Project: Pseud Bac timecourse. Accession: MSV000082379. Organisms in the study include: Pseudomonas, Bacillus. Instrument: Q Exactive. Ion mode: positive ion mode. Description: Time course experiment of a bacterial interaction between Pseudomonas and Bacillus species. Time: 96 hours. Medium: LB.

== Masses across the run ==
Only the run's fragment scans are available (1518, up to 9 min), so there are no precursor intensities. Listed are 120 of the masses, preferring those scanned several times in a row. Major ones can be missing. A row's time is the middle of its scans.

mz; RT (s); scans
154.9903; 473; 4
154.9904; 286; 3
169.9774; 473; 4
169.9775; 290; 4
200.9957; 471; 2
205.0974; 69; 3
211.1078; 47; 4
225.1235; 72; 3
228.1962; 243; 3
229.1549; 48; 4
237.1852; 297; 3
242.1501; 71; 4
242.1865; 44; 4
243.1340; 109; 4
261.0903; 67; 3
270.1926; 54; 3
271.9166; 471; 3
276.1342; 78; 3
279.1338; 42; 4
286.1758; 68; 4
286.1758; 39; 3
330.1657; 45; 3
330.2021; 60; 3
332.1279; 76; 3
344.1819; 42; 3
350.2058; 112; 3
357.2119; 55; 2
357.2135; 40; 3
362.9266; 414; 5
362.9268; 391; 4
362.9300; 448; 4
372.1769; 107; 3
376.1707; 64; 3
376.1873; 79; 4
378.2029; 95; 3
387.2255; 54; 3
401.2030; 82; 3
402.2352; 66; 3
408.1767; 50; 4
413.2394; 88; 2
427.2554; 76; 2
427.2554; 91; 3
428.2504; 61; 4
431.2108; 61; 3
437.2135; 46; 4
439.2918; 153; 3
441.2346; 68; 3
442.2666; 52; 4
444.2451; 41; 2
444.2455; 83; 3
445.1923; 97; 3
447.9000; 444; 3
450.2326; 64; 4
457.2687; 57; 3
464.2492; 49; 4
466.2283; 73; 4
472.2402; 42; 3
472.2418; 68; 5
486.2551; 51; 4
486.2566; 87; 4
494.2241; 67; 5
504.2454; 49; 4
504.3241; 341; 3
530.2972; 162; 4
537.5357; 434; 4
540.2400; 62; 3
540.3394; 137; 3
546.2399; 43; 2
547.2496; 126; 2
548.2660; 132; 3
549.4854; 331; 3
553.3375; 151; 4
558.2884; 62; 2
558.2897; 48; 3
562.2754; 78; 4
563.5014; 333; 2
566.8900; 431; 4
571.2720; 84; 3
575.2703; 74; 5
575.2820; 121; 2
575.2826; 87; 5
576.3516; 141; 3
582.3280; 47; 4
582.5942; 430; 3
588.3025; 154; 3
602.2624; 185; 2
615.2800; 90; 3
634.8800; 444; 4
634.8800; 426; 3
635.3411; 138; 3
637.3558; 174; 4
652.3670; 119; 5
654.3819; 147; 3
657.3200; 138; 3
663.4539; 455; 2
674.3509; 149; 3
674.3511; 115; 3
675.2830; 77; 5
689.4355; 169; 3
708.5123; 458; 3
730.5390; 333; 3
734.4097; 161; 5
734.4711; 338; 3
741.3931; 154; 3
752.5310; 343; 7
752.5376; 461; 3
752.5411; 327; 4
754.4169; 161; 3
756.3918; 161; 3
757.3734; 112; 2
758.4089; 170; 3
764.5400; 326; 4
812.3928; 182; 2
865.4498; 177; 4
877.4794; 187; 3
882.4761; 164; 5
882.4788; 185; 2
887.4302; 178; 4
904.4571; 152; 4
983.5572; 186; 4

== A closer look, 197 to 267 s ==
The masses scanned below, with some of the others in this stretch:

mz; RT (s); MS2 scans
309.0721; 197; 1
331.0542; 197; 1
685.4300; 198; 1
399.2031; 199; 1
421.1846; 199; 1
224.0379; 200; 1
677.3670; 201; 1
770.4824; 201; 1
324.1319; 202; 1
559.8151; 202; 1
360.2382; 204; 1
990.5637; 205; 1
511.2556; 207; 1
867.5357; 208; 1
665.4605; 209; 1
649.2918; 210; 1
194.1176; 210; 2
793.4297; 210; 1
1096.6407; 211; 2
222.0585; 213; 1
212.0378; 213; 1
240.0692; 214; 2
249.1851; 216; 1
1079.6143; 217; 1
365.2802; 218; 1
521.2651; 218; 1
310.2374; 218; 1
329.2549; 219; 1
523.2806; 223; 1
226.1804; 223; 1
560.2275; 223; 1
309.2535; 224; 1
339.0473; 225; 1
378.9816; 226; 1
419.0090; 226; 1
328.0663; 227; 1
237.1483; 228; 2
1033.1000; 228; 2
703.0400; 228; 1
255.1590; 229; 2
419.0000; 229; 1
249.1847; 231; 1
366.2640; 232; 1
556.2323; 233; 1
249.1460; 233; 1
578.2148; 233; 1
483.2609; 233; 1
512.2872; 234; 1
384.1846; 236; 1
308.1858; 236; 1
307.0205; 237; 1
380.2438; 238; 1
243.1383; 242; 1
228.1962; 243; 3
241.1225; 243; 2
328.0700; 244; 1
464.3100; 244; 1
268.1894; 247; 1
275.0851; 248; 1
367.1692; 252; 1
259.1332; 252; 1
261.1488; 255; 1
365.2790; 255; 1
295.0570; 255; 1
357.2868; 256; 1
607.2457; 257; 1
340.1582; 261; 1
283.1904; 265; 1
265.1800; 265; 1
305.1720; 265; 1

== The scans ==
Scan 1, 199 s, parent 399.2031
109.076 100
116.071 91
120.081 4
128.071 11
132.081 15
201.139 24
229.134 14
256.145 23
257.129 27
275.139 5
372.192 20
Ion C21H27N4O4+, likely [M+H]+ of C21H26N4O4; structure open. Estimated probability 0.99. Likely class: Carboxylic acids and derivatives.
Peak formulas, by exact mass:
- 109.076 = C6H9N2+
- 116.071 = C5H10NO2+
- 120.081 = C8H10N+
- 128.071 = C6H10NO2+
- 132.081 = C9H10N+
- 201.139 = C13H17N2+ loss of C8H10N2O4
- 229.134 = C14H17N2O+ loss of C7H10N2O3
- 256.145 = C15H18N3O+ loss of C6H9NO3
- 257.129 = C15H17N2O2+ loss of C6H10N2O2
- 275.139 = C15H19N2O3+ loss of C6H8N2O
- 372.192 = C20H26N3O4+ loss of HCN
Structure candidates for C21H26N4O4 [M+H]+, most likely first:
- N#CCN1CCCC1C(=O)NC(Cc1ccccc1)C(=O)N1CCCC1C(=O)O (in silico): 0.17
- none of these: 0.83

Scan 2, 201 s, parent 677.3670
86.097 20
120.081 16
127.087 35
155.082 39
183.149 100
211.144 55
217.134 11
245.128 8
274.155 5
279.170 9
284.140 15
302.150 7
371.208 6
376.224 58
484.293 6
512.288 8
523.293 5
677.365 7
Ion C36H49N6O7+, likely [M+H]+ of C36H48N6O7; structure open. Estimated probability 0.99.
Peak formulas, by exact mass:
- 86.097 = C5H12N+
- 120.081 = C8H10N+
- 127.087 = C6H11N2O+
- 155.082 = C7H11N2O2+
- 183.149 = C10H19N2O+
- 211.144 = C11H19N2O2+
- 217.134 = C13H17N2O+
- 245.128 = C14H17N2O2+
- 274.155 = C15H20N3O2+
- 279.170 = C15H23N2O3+
- 284.140 = C16H18N3O2+
- 302.150 = C16H20N3O3+
- 376.224 = C20H30N3O4+
- 484.293 = C26H38N5O4+ loss of C10H11NO3
- 512.288 = C27H38N5O5+ loss of C9H11NO2
- 523.293 = C29H39N4O5+ loss of C7H10N2O2
- 677.365 = precursor

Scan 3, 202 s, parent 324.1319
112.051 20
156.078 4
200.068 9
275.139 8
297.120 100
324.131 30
Ion C16H19N3NaO3+, likely [M+Na]+ of C16H19N3O3; structure open. Estimated probability 0.82.
Peak formulas, by exact mass:
- 112.051 = C4H6N3O+
- 200.068 = C10H11NNaO2+ loss of C6H8N2O
- 275.139 = C15H19N2O3+ loss of CNNa
- 297.120 = C15H18N2NaO3+ loss of HCN
- 324.131 = precursor

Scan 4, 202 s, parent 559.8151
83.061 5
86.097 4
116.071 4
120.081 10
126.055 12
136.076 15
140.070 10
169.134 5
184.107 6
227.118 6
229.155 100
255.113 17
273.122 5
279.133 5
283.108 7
Small ions: 169.134 C9H17N2O+, 140.070 C7H10NO2+, 136.076 C8H10NO+, 126.055 C6H8NO2+, 120.081 C8H10N+, 83.061 C4H7N2+. No formula scored well. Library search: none.

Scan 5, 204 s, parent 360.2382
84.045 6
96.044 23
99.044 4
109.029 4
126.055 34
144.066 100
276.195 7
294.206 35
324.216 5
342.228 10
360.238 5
Composition C18H34NO6+; not identified further. Estimated probability 1.00.
Peak formulas, by exact mass:
- 84.045 = C4H6NO+
- 96.044 = C5H6NO+
- 99.044 = C5H7O2+
- 109.029 = C6H5O2+
- 126.055 = C6H8NO2+
- 144.066 = C6H10NO3+
- 276.195 = C17H26NO2+
- 294.206 = C17H28NO3+
- 324.216 = C18H30NO4+ loss of 2 H2O
- 342.228 = C18H32NO5+ loss of H2O
- 360.238 = precursor

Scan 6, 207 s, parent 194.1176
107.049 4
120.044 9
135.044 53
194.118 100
Composition C11H16NO2+; not identified further. Estimated probability 1.00.
Peak formulas, by exact mass:
- 107.049 = C7H7O+ loss of C4H9NO
- 120.044 = C7H6NO+ loss of C4H10O
- 135.044 = C8H7O2+ loss of C3H9N
- 194.118 = precursor

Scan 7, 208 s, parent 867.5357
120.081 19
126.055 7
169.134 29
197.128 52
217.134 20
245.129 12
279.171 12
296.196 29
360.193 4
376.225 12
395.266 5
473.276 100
Tentative composition C45H71N8O9+. Estimated probability 0.66.
Peak formulas, by exact mass:
- 120.081 = C8H10N+
- 126.055 = C6H8NO2+
- 169.134 = C9H17N2O+
- 197.128 = C10H17N2O2+
- 217.134 = C13H17N2O+
- 245.129 = C14H17N2O2+
- 279.171 = C15H23N2O3+
- 296.196 = C15H26N3O3+
- 376.225 = C21H26N7+

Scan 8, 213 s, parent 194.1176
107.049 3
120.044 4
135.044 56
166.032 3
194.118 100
Composition C11H16NO2+; not identified further. Estimated probability 1.00.
Peak formulas, by exact mass:
- 107.049 = C7H7O+ loss of C4H9NO
- 120.044 = C7H6NO+ loss of C4H10O
- 135.044 = C8H7O2+ loss of C3H9N
- 194.118 = precursor

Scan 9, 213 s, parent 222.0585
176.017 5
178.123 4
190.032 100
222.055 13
Ion C11H12NO2S+, likely [M+H]+ of C11H11NO2S; structure open. Estimated probability 0.88.
Peak formulas, by exact mass:
- 176.017 = C9H6NOS+ loss of C2H6O
- 190.032 = C10H8NOS+ loss of CH4O
Structure candidates for C11H11NO2S [M+H]+, most likely first:
- 2-[4-(methoxymethyl)-1,3-thiazol-2-yl]phenol, COCc1csc(-c2ccccc2O)n1: 0.07
- 4-[4-(methoxymethyl)-1,3-thiazol-2-yl]phenol, COCc1csc(-c2ccc(O)cc2)n1: 0.06
- none of these: 0.87

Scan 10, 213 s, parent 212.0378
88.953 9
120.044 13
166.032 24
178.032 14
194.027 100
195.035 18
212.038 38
Ion C9H10NO3S+, likely [M+H]+ of C9H9NO3S; structure open. Estimated probability 0.92.
Peak formulas, by exact mass:
- 120.044 = C7H6NO+ loss of C2H4O2S
- 166.032 = C8H8NOS+ loss of CH2O2
- 194.027 = C9H8NO2S+ loss of H2O
- 195.035 = C9H9NO2S+•
- 212.038 = precursor

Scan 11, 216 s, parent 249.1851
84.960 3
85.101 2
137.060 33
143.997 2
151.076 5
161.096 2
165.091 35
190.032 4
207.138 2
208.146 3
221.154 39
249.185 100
Composition C16H25O2+; not identified further. Estimated probability 1.00.
Peak formulas, by exact mass:
- 85.101 = C6H13+ loss of C10H12O2
- 137.060 = C8H9O2+ loss of C8H16
- 151.076 = C9H11O2+ loss of C7H14
- 161.096 = C11H13O+ loss of C5H12O
- 165.091 = C10H13O2+ loss of C6H12
- 207.138 = C13H19O2+ loss of C3H6
- 221.154 = C14H21O2+ loss of C2H4
- 249.185 = precursor

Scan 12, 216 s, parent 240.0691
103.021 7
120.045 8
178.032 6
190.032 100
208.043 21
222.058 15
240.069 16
Ion C11H14NO3S+, likely [M+H]+ of C11H13NO3S; structure open. Estimated probability 0.97.
Peak formulas, by exact mass:
- 103.021 = C4H7OS+ loss of C7H7NO2
- 120.045 = C7H6NO+ loss of C4H8O2S
- 178.032 = C9H8NOS+ loss of C2H6O2
- 190.032 = C10H8NOS+
- 208.043 = C10H10NO2S+ loss of CH4O
- 222.058 = C11H12NO2S+ loss of H2O
- 240.069 = precursor
Structure candidates for C11H13NO3S [M+H]+, most likely first:
- COC(O)C1CSC(c2ccccc2O)=N1 (in silico): 0.09
- COCC1(O)CSC(c2ccccc2O)=N1 (in silico): 0.04
- COC1(CO)CSC(c2ccccc2O)=N1 (in silico): 0.03
- COC1SC(c2ccccc2O)=NC1CO (in silico): 0.03
- none of these: 0.81

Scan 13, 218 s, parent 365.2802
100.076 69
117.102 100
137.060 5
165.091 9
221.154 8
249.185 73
Ion C21H37N2O3+, likely [M+H]+ of C21H36N2O3; structure open. Estimated probability 0.71.
Peak formulas, by exact mass:
- 100.076 = C5H10NO+
- 117.102 = C5H13N2O+
- 137.060 = C8H9O2+
- 165.091 = C10H13O2+
- 221.154 = C14H21O2+ loss of C7H16N2O
- 249.185 = C16H25O2+ loss of C5H12N2O

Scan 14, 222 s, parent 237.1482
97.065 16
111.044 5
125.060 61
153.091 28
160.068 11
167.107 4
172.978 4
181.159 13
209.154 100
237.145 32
Composition C14H21O3+; not identified further. Estimated probability 1.00.
Peak formulas, by exact mass:
- 97.065 = C6H9O+ loss of C8H12O2
- 111.044 = C6H7O2+ loss of C8H14O
- 125.060 = C7H9O2+ loss of C7H12O
- 153.091 = C9H13O2+ loss of C5H8O
- 167.107 = C10H15O2+ loss of C4H6O
- 181.159 = C12H21O+ loss of C2O2
- 209.154 = C13H21O2+ loss of CO

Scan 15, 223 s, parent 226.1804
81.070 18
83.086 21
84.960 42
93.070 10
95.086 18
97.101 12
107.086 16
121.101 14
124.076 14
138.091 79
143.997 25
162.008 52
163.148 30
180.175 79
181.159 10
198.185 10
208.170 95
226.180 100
Composition C13H24NO2+; not identified further. Estimated probability 0.99.
Peak formulas, by exact mass:
- 81.070 = C6H9+ loss of C7H15NO2
- 83.086 = C6H11+ loss of C7H13NO2
- 93.070 = C7H9+ loss of C6H15NO2
- 95.086 = C7H11+ loss of C6H13NO2
- 97.101 = C7H13+ loss of C6H11NO2
- 107.086 = C8H11+ loss of C5H13NO2
- 121.101 = C9H13+ loss of C4H11NO2
- 124.076 = C7H10NO+ loss of C6H14O
- 138.091 = C8H12NO+ loss of C5H12O
- 163.148 = C12H19+ loss of CH5NO2
- 180.175 = C12H22N+ loss of CH2O2
- 181.159 = C12H21O+ loss of CH3NO
- 198.185 = C12H24NO+ loss of CO
- 208.170 = C13H22NO+ loss of H2O
- 226.180 = precursor

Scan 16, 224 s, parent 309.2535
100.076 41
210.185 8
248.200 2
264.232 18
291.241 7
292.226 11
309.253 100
Composition C18H33N2O2+; not identified further. Estimated probability 0.96.
Peak formulas, by exact mass:
- 100.076 = C5H10NO+
- 210.185 = C13H24NO+ loss of C5H9NO
- 264.232 = C17H30NO+ loss of CH3NO
- 309.253 = precursor

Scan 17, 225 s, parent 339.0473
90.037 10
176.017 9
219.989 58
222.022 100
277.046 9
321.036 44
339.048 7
Tentative composition C14H15N2O4S2+. Estimated probability 0.61.
Peak formulas, by exact mass:
- 90.037 = C3H8NS+
- 176.017 = C9H6NOS+ loss of C5H9NO3S
- 219.989 = C10H6NOS2+ loss of C4H9NO3
- 222.022 = C10H8NO3S+ loss of C4H7NOS
- 277.046 = C13H13N2OS2+ loss of CH2O3
- 321.036 = C14H13N2O3S2+ loss of H2O
- 339.048 = precursor

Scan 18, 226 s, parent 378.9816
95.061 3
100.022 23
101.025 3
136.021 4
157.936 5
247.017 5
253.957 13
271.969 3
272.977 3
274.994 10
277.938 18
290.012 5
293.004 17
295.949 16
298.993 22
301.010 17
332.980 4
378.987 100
Small ions: 95.061 C5H7N2+. No formula scored well. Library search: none.

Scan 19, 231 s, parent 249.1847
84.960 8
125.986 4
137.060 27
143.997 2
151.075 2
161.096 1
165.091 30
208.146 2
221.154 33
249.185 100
Composition C16H25O2+; not identified further. Estimated probability 1.00.
Peak formulas, by exact mass:
- 137.060 = C8H9O2+ loss of C8H16
- 151.075 = C9H11O2+ loss of C7H14
- 161.096 = C11H13O+ loss of C5H12O
- 165.091 = C10H13O2+ loss of C6H12
- 221.154 = C14H21O2+ loss of C2H4
- 249.185 = precursor
Structure candidates for C16H24O2 [M+H]+, most likely first:
- 2-hexyl-6-methoxy-4-prop-2-enylphenol, C=CCc1cc(CCCCCC)c(O)c(OC)c1: 0.28
- 3-hexyl-2-methoxy-4-prop-2-enylphenol, C=CCc1ccc(O)c(OC)c1CCCCCC: 0.04
- none of these: 0.68

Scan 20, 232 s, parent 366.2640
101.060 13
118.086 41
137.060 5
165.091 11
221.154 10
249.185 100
Composition C21H36NO4+; not identified further. Estimated probability 1.00.
Peak formulas, by exact mass:
- 101.060 = C5H9O2+
- 118.086 = C5H12NO2+
- 137.060 = C8H9O2+
- 165.091 = C10H13O2+
- 221.154 = C14H21O2+ loss of C7H15NO2
- 249.185 = C16H25O2+ loss of C5H11NO2

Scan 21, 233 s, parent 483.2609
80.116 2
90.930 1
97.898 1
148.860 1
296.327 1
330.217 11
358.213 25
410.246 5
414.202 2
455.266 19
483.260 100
Losses from the precursor: CO to 455.266. Candidate ion formulas, none certain: C26H35N4O5+, score 0.18. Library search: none.

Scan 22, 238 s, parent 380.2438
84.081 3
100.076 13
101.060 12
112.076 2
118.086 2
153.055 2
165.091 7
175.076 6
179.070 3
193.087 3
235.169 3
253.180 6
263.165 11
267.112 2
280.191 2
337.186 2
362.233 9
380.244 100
Composition C21H34NO5+; not identified further. Estimated probability 0.99.
Peak formulas, by exact mass:
- 84.081 = C5H10N+
- 100.076 = C5H10NO+
- 101.060 = C5H9O2+
- 112.076 = C6H10NO+
- 118.086 = C5H12NO2+
- 153.055 = C8H9O3+
- 165.091 = C10H13O2+
- 175.076 = C11H11O2+
- 179.070 = C10H11O3+
- 193.087 = C11H13O3+ loss of C10H21NO2
- 235.169 = C15H23O2+ loss of C6H11NO3
- 253.180 = C15H25O3+ loss of C6H9NO2
- 263.165 = C16H23O3+ loss of C5H11NO2
- 280.191 = C16H26NO3+ loss of C5H8O2
- 362.233 = C21H32NO4+ loss of H2O
- 380.244 = precursor

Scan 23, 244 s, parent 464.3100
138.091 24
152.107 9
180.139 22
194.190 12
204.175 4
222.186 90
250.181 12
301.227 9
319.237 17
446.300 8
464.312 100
Small ions: 152.107 C9H14NO+, 138.091 C8H12NO+. No formula scored well. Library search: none.

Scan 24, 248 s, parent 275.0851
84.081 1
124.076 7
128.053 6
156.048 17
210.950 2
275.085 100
Tentative composition C14H15N2O2S+. Estimated probability 0.59.
Peak formulas, by exact mass:
- 84.081 = C5H10N+ loss of C9H5NO2S
- 124.076 = C7H10NO+ loss of C7H5NOS
- 128.053 = C6H10NS+ loss of C8H5NO2
- 156.048 = C7H10NOS+ loss of C7H5NO
- 275.085 = precursor

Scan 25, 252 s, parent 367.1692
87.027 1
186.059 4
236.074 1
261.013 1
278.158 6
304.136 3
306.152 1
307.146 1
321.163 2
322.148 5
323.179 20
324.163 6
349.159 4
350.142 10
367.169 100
Tentative composition C18H27N2O4S+. Estimated probability 0.77.
Peak formulas, by exact mass:
- 87.027 = C4H7S+
- 186.059 = C8H12NO2S+ loss of C10H15NO2
- 236.074 = C12H14NO2S+ loss of C6H13NO2
- 278.158 = C16H24NOS+ loss of C2H3NO3
- 306.152 = C17H24NO2S+ loss of CH3NO2
- 321.163 = C17H25N2O2S+ loss of CH2O2
- 322.148 = C17H24NO3S+ loss of CH3NO
- 323.179 = C17H27N2O2S+ loss of CO2
- 324.163 = C17H26NO3S+ loss of HNCO
- 349.159 = C18H25N2O3S+ loss of H2O
- 350.142 = C18H24NO4S+ loss of NH3
- 367.169 = precursor

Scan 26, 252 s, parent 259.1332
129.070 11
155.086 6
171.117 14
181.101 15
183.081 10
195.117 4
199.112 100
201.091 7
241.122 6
Ion C16H19O3+, likely [M+H]+ of C16H18O3; structure open. Estimated probability 0.75.
Peak formulas, by exact mass:
- 129.070 = C10H9+ loss of C6H10O3
- 155.086 = C12H11+ loss of C4H8O3
- 171.117 = C13H15+ loss of C3H4O3
- 181.101 = C14H13+ loss of C2H6O3
- 183.081 = C13H11O+ loss of C3H8O2
- 195.117 = C15H15+ loss of CH2O2 + H2O
- 199.112 = C14H15O+ loss of C2H4O2
- 201.091 = C13H13O2+ loss of C3H6O
- 241.122 = C16H17O2+ loss of H2O

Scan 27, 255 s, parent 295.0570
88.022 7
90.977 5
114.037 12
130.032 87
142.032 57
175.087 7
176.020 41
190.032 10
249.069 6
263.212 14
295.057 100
Ion C13H15N2O2S2+, likely [M+H]+ of C13H14N2O2S2; structure open. Estimated probability 0.89.
Peak formulas, by exact mass:
- 88.022 = C3H6NS+
- 114.037 = C5H8NS+ loss of C8H7NO2S
- 130.032 = C5H8NOS+ loss of C8H7NOS
- 142.032 = C6H8NOS+ loss of C7H7NOS
- 175.087 = C10H11N2O+ loss of C3H4OS2
- 176.020 = C6H10NOS2+ loss of C7H5NO
- 190.032 = C10H8NOS+ loss of C3H7NOS
- 249.069 = C12H13N2O2S+ loss of CH2S
- 295.057 = precursor
Structure candidates for C13H14N2O2S2 [M+H]+, most likely first:
- CN1C(=O)CSC1C1CSC(c2ccccc2O)=N1 (in silico): 0.19
- none of these: 0.81

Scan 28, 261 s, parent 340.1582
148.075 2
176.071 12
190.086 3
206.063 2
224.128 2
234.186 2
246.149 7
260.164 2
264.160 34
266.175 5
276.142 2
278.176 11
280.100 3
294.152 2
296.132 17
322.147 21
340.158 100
Tentative composition C17H26NO4S+. Estimated probability 0.65.
Peak formulas, by exact mass:
- 148.075 = C9H10NO+ loss of C8H16O3S
- 176.071 = C10H10NO2+ loss of C7H16O2S
- 190.086 = C11H12NO2+ loss of C6H14O2S
- 206.063 = C11H12NOS+ loss of C6H14O3
- 224.128 = C12H18NO3+ loss of C5H8OS
- 234.186 = C15H24NO+ loss of C2H2O3S
- 246.149 = C15H20NO2+ loss of C2H6O2S
- 260.164 = C16H22NO2+ loss of CH4O2S
- 264.160 = C15H22NO3+ loss of C2H4OS
- 266.175 = C15H24NO3+ loss of C2H2OS
- 276.142 = C16H22NOS+ loss of CH2O2 + H2O
- 278.176 = C16H24NO3+ loss of CH2OS
- 280.100 = C14H18NO3S+ loss of C3H8O
- 294.152 = C16H24NO2S+ loss of CH2O2
- 296.132 = C15H22NO3S+ loss of C2H4O
- 322.147 = C17H24NO3S+ loss of H2O
- 340.158 = precursor

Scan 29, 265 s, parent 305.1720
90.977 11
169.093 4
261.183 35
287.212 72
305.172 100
Composition C16H26NaO4+; not identified further. Another ion of the same compound would help confirm this.

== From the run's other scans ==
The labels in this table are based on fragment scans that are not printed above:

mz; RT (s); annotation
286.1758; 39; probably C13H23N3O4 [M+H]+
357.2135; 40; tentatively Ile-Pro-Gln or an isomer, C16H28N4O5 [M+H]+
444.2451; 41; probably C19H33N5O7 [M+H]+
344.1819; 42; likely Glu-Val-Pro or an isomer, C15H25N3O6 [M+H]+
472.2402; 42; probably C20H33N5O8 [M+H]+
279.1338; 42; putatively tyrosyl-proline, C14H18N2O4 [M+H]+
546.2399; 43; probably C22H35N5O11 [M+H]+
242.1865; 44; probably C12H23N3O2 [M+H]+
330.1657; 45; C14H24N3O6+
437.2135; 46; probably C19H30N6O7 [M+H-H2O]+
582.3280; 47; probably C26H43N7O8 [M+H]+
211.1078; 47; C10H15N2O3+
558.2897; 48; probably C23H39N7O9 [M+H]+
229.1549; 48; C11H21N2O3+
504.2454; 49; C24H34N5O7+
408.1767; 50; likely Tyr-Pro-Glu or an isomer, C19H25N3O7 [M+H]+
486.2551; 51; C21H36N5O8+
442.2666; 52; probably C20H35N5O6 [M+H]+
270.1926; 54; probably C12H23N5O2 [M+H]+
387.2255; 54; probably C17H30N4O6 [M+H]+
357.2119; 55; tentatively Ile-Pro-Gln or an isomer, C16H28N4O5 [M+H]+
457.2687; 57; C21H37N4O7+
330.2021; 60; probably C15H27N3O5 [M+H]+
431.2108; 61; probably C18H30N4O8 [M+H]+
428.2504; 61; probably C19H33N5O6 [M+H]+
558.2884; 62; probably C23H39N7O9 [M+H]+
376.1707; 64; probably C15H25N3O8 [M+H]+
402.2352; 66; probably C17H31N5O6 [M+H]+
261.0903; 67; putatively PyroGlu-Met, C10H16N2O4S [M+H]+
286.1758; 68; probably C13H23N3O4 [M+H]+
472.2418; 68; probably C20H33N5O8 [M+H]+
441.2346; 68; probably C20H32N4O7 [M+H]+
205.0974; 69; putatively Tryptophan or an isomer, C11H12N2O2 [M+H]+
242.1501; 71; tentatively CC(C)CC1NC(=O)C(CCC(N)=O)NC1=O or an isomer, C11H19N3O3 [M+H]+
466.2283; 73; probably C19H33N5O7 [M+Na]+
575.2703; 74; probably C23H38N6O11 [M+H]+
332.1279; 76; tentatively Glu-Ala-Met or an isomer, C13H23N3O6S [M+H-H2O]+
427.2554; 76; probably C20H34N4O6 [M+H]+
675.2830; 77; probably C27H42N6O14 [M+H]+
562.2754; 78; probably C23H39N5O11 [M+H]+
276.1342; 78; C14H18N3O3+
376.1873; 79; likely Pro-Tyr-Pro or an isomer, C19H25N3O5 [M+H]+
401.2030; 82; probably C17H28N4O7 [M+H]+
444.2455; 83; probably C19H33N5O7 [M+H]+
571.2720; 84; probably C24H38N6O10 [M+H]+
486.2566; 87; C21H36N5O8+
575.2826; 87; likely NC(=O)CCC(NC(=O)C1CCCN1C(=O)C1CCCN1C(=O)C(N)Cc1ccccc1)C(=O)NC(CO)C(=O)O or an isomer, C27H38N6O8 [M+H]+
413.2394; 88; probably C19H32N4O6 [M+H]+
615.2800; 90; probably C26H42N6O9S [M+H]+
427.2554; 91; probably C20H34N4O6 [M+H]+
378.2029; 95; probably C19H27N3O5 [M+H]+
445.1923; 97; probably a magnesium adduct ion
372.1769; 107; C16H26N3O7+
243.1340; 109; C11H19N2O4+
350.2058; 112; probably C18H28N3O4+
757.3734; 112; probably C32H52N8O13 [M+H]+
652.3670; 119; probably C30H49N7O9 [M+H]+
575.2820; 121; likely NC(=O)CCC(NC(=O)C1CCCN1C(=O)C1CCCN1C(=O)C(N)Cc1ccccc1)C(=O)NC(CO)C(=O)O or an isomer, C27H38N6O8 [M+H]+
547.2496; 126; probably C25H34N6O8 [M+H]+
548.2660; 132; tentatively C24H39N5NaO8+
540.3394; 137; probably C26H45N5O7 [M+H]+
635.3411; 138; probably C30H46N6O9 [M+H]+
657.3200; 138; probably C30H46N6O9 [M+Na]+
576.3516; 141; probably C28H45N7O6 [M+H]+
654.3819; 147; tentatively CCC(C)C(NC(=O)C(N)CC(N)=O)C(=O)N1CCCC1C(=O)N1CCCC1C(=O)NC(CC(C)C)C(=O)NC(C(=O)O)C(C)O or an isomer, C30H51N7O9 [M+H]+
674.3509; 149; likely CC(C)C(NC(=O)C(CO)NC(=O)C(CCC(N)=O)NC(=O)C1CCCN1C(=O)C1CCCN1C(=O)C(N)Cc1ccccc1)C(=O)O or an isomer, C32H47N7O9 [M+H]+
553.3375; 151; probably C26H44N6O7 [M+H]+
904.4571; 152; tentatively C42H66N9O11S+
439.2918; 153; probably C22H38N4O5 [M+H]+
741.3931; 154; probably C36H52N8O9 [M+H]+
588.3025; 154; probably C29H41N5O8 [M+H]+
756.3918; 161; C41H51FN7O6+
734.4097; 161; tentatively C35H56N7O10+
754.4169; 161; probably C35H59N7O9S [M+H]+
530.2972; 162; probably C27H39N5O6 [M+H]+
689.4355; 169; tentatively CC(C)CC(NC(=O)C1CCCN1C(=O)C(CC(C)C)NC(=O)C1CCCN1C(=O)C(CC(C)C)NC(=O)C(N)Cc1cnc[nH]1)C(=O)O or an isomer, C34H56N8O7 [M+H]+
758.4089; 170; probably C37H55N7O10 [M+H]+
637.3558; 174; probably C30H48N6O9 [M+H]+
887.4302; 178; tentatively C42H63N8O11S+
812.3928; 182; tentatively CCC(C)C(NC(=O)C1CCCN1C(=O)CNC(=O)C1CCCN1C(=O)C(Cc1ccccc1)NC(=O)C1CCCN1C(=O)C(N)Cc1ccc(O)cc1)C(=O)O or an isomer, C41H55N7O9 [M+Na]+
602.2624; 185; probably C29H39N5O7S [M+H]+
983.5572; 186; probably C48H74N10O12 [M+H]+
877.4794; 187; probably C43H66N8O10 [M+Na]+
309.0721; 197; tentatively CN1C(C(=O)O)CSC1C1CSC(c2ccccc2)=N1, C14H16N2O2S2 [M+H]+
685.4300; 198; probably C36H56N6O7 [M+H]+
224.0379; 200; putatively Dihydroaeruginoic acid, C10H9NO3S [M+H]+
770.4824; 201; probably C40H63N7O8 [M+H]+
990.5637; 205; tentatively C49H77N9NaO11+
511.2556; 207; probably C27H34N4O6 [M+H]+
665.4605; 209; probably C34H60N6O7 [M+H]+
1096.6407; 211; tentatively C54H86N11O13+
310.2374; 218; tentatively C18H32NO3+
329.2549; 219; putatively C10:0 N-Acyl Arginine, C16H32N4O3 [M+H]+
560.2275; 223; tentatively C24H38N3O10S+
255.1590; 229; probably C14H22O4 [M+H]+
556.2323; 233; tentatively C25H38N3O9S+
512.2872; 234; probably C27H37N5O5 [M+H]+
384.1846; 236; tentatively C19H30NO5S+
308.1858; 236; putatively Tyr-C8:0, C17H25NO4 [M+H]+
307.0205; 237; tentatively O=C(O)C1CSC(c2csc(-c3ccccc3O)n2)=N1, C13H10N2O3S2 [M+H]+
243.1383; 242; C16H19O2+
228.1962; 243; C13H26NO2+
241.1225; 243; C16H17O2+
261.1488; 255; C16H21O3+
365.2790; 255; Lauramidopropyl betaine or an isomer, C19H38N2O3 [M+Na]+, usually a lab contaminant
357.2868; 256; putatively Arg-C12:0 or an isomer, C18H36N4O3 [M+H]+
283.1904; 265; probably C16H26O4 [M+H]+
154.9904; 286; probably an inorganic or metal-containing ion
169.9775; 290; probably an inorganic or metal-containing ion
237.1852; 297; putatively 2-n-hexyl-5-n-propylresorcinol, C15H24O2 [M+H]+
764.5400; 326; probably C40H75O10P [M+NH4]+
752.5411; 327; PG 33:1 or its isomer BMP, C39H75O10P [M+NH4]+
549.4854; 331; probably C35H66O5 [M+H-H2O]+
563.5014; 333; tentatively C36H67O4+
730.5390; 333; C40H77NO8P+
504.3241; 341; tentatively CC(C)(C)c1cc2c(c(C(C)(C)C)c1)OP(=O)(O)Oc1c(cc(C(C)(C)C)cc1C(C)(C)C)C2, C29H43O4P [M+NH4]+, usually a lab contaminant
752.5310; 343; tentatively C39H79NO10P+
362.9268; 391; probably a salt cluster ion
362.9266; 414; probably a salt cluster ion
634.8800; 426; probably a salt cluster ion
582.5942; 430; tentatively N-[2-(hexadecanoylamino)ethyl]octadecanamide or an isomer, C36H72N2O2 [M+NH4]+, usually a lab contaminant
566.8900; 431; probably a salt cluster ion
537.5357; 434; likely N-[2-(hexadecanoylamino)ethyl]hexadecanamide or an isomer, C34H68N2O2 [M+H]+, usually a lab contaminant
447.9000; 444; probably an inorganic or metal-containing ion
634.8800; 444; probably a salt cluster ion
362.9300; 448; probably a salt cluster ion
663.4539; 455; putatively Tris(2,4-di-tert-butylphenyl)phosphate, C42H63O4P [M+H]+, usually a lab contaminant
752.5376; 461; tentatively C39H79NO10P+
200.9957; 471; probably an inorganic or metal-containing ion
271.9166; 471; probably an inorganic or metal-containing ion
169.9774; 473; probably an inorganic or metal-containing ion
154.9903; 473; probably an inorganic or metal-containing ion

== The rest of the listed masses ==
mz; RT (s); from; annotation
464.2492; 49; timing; probably [M+Na]+ of the molecule that gives 442.2666 (C20H35N5O6)
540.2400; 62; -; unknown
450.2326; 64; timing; probably [M+Na]+ of the molecule that gives 428.2504 (C19H33N5O6)
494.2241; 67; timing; probably [M+Na]+ of the molecule that gives 472.2418 (C20H33N5O8)
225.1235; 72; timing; probably [M+H-NH3]+ of the molecule that gives 242.1501 (tentatively CC(C)CC1NC(=O)C(CCC(N)=O)NC1=O or an isomer)
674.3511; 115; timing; probably [M+Na]+ of the molecule that gives 652.3670 (C30H49N7O9)
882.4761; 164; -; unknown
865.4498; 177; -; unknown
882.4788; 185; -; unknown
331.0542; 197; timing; probably [M+Na]+ of the molecule that gives 309.0721 (tentatively CN1C(C(=O)O)CSC1C1CSC(c2ccccc2)=N1)
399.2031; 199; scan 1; probably C21H26N4O4 [M+H]+
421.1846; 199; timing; probably [M+Na]+ of the molecule that gives 399.2031 (C21H26N4O4)
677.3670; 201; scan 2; probably C36H48N6O7 [M+H]+
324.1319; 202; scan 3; probably C16H19N3O3 [M+Na]+
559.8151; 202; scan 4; unknown
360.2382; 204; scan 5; C18H34NO6+
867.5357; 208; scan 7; tentatively C45H71N8O9+
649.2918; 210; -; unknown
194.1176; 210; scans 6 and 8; C11H16NO2+
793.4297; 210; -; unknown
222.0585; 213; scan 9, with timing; probably [M+H-H2O]+ of the molecule that gives 240.0692 (C11H13NO3S)
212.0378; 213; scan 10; probably C9H9NO3S [M+H]+
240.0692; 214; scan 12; probably C11H13NO3S [M+H]+
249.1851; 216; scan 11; C16H25O2+
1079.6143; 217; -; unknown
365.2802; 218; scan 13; probably C21H36N2O3 [M+H]+
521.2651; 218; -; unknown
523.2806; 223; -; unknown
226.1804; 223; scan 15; C13H24NO2+
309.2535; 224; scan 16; C18H33N2O2+
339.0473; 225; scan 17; tentatively C14H15N2O4S2+
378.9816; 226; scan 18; unknown
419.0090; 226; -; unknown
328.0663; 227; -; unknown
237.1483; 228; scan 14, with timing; probably [M+H-H2O]+ of the molecule that gives 255.1590 (C14H22O4)
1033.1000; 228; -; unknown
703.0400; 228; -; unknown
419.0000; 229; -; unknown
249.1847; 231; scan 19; C16H25O2+
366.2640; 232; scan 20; C21H36NO4+
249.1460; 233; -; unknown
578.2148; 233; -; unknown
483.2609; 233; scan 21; unknown
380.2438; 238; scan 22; C21H34NO5+
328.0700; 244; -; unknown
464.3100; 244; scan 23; unknown
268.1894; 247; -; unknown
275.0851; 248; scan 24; tentatively C14H15N2O2S+
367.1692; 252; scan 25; tentatively C18H27N2O4S+
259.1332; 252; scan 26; probably C16H18O3 [M+H]+
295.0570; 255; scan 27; probably C13H14N2O2S2 [M+H]+
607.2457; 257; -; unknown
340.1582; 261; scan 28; tentatively C17H26NO4S+
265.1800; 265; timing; probably [M+H-H2O]+ of the molecule that gives 283.1904 (C16H26O4)
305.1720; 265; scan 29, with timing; probably [M+Na]+ of the molecule that gives 283.1904 (C16H26O4)
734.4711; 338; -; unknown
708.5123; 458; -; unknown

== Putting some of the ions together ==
- At 52 s, 2 masses probably come from one molecule, C20H35N5O6: 442.2666 [M+H]+ and 464.2492 [M+Na]+.
- At 61 s, 2 masses probably come from one molecule, C19H33N5O6: 428.2504 [M+H]+ and 450.2326 [M+Na]+.
- At 68 s, 2 masses probably come from one molecule, C20H33N5O8: 472.2418 [M+H]+ and 494.2241 [M+Na]+.
- At 71 s, 2 masses probably come from one molecule, tentatively CC(C)CC1NC(=O)C(CCC(N)=O)NC1=O or an isomer (C11H19N3O3): 242.1501 [M+H]+ and 225.1235 [M+H-NH3]+.
- At 119 s, 2 masses probably come from one molecule, C30H49N7O9: 652.3670 [M+H]+ and 674.3511 [M+Na]+.
- At 197 s, 2 masses probably come from one molecule, tentatively CN1C(C(=O)O)CSC1C1CSC(c2ccccc2)=N1 (C14H16N2O2S2): 309.0721 [M+H]+ and 331.0542 [M+Na]+.
- At 199 s, 2 masses probably come from one molecule, C21H26N4O4: 399.2031 [M+H]+ and 421.1846 [M+Na]+.
- At 214 s, 2 masses probably come from one molecule, C11H13NO3S: 240.0692 [M+H]+ and 222.0585 [M+H-H2O]+.
- At 229 s, 2 masses probably come from one molecule, C14H22O4: 255.1590 [M+H]+ and 237.1483 [M+H-H2O]+.
- At 265 s, 3 masses probably come from one molecule, C16H26O4: 283.1904 [M+H]+, 305.1720 [M+Na]+ and 265.1800 [M+H-H2O]+.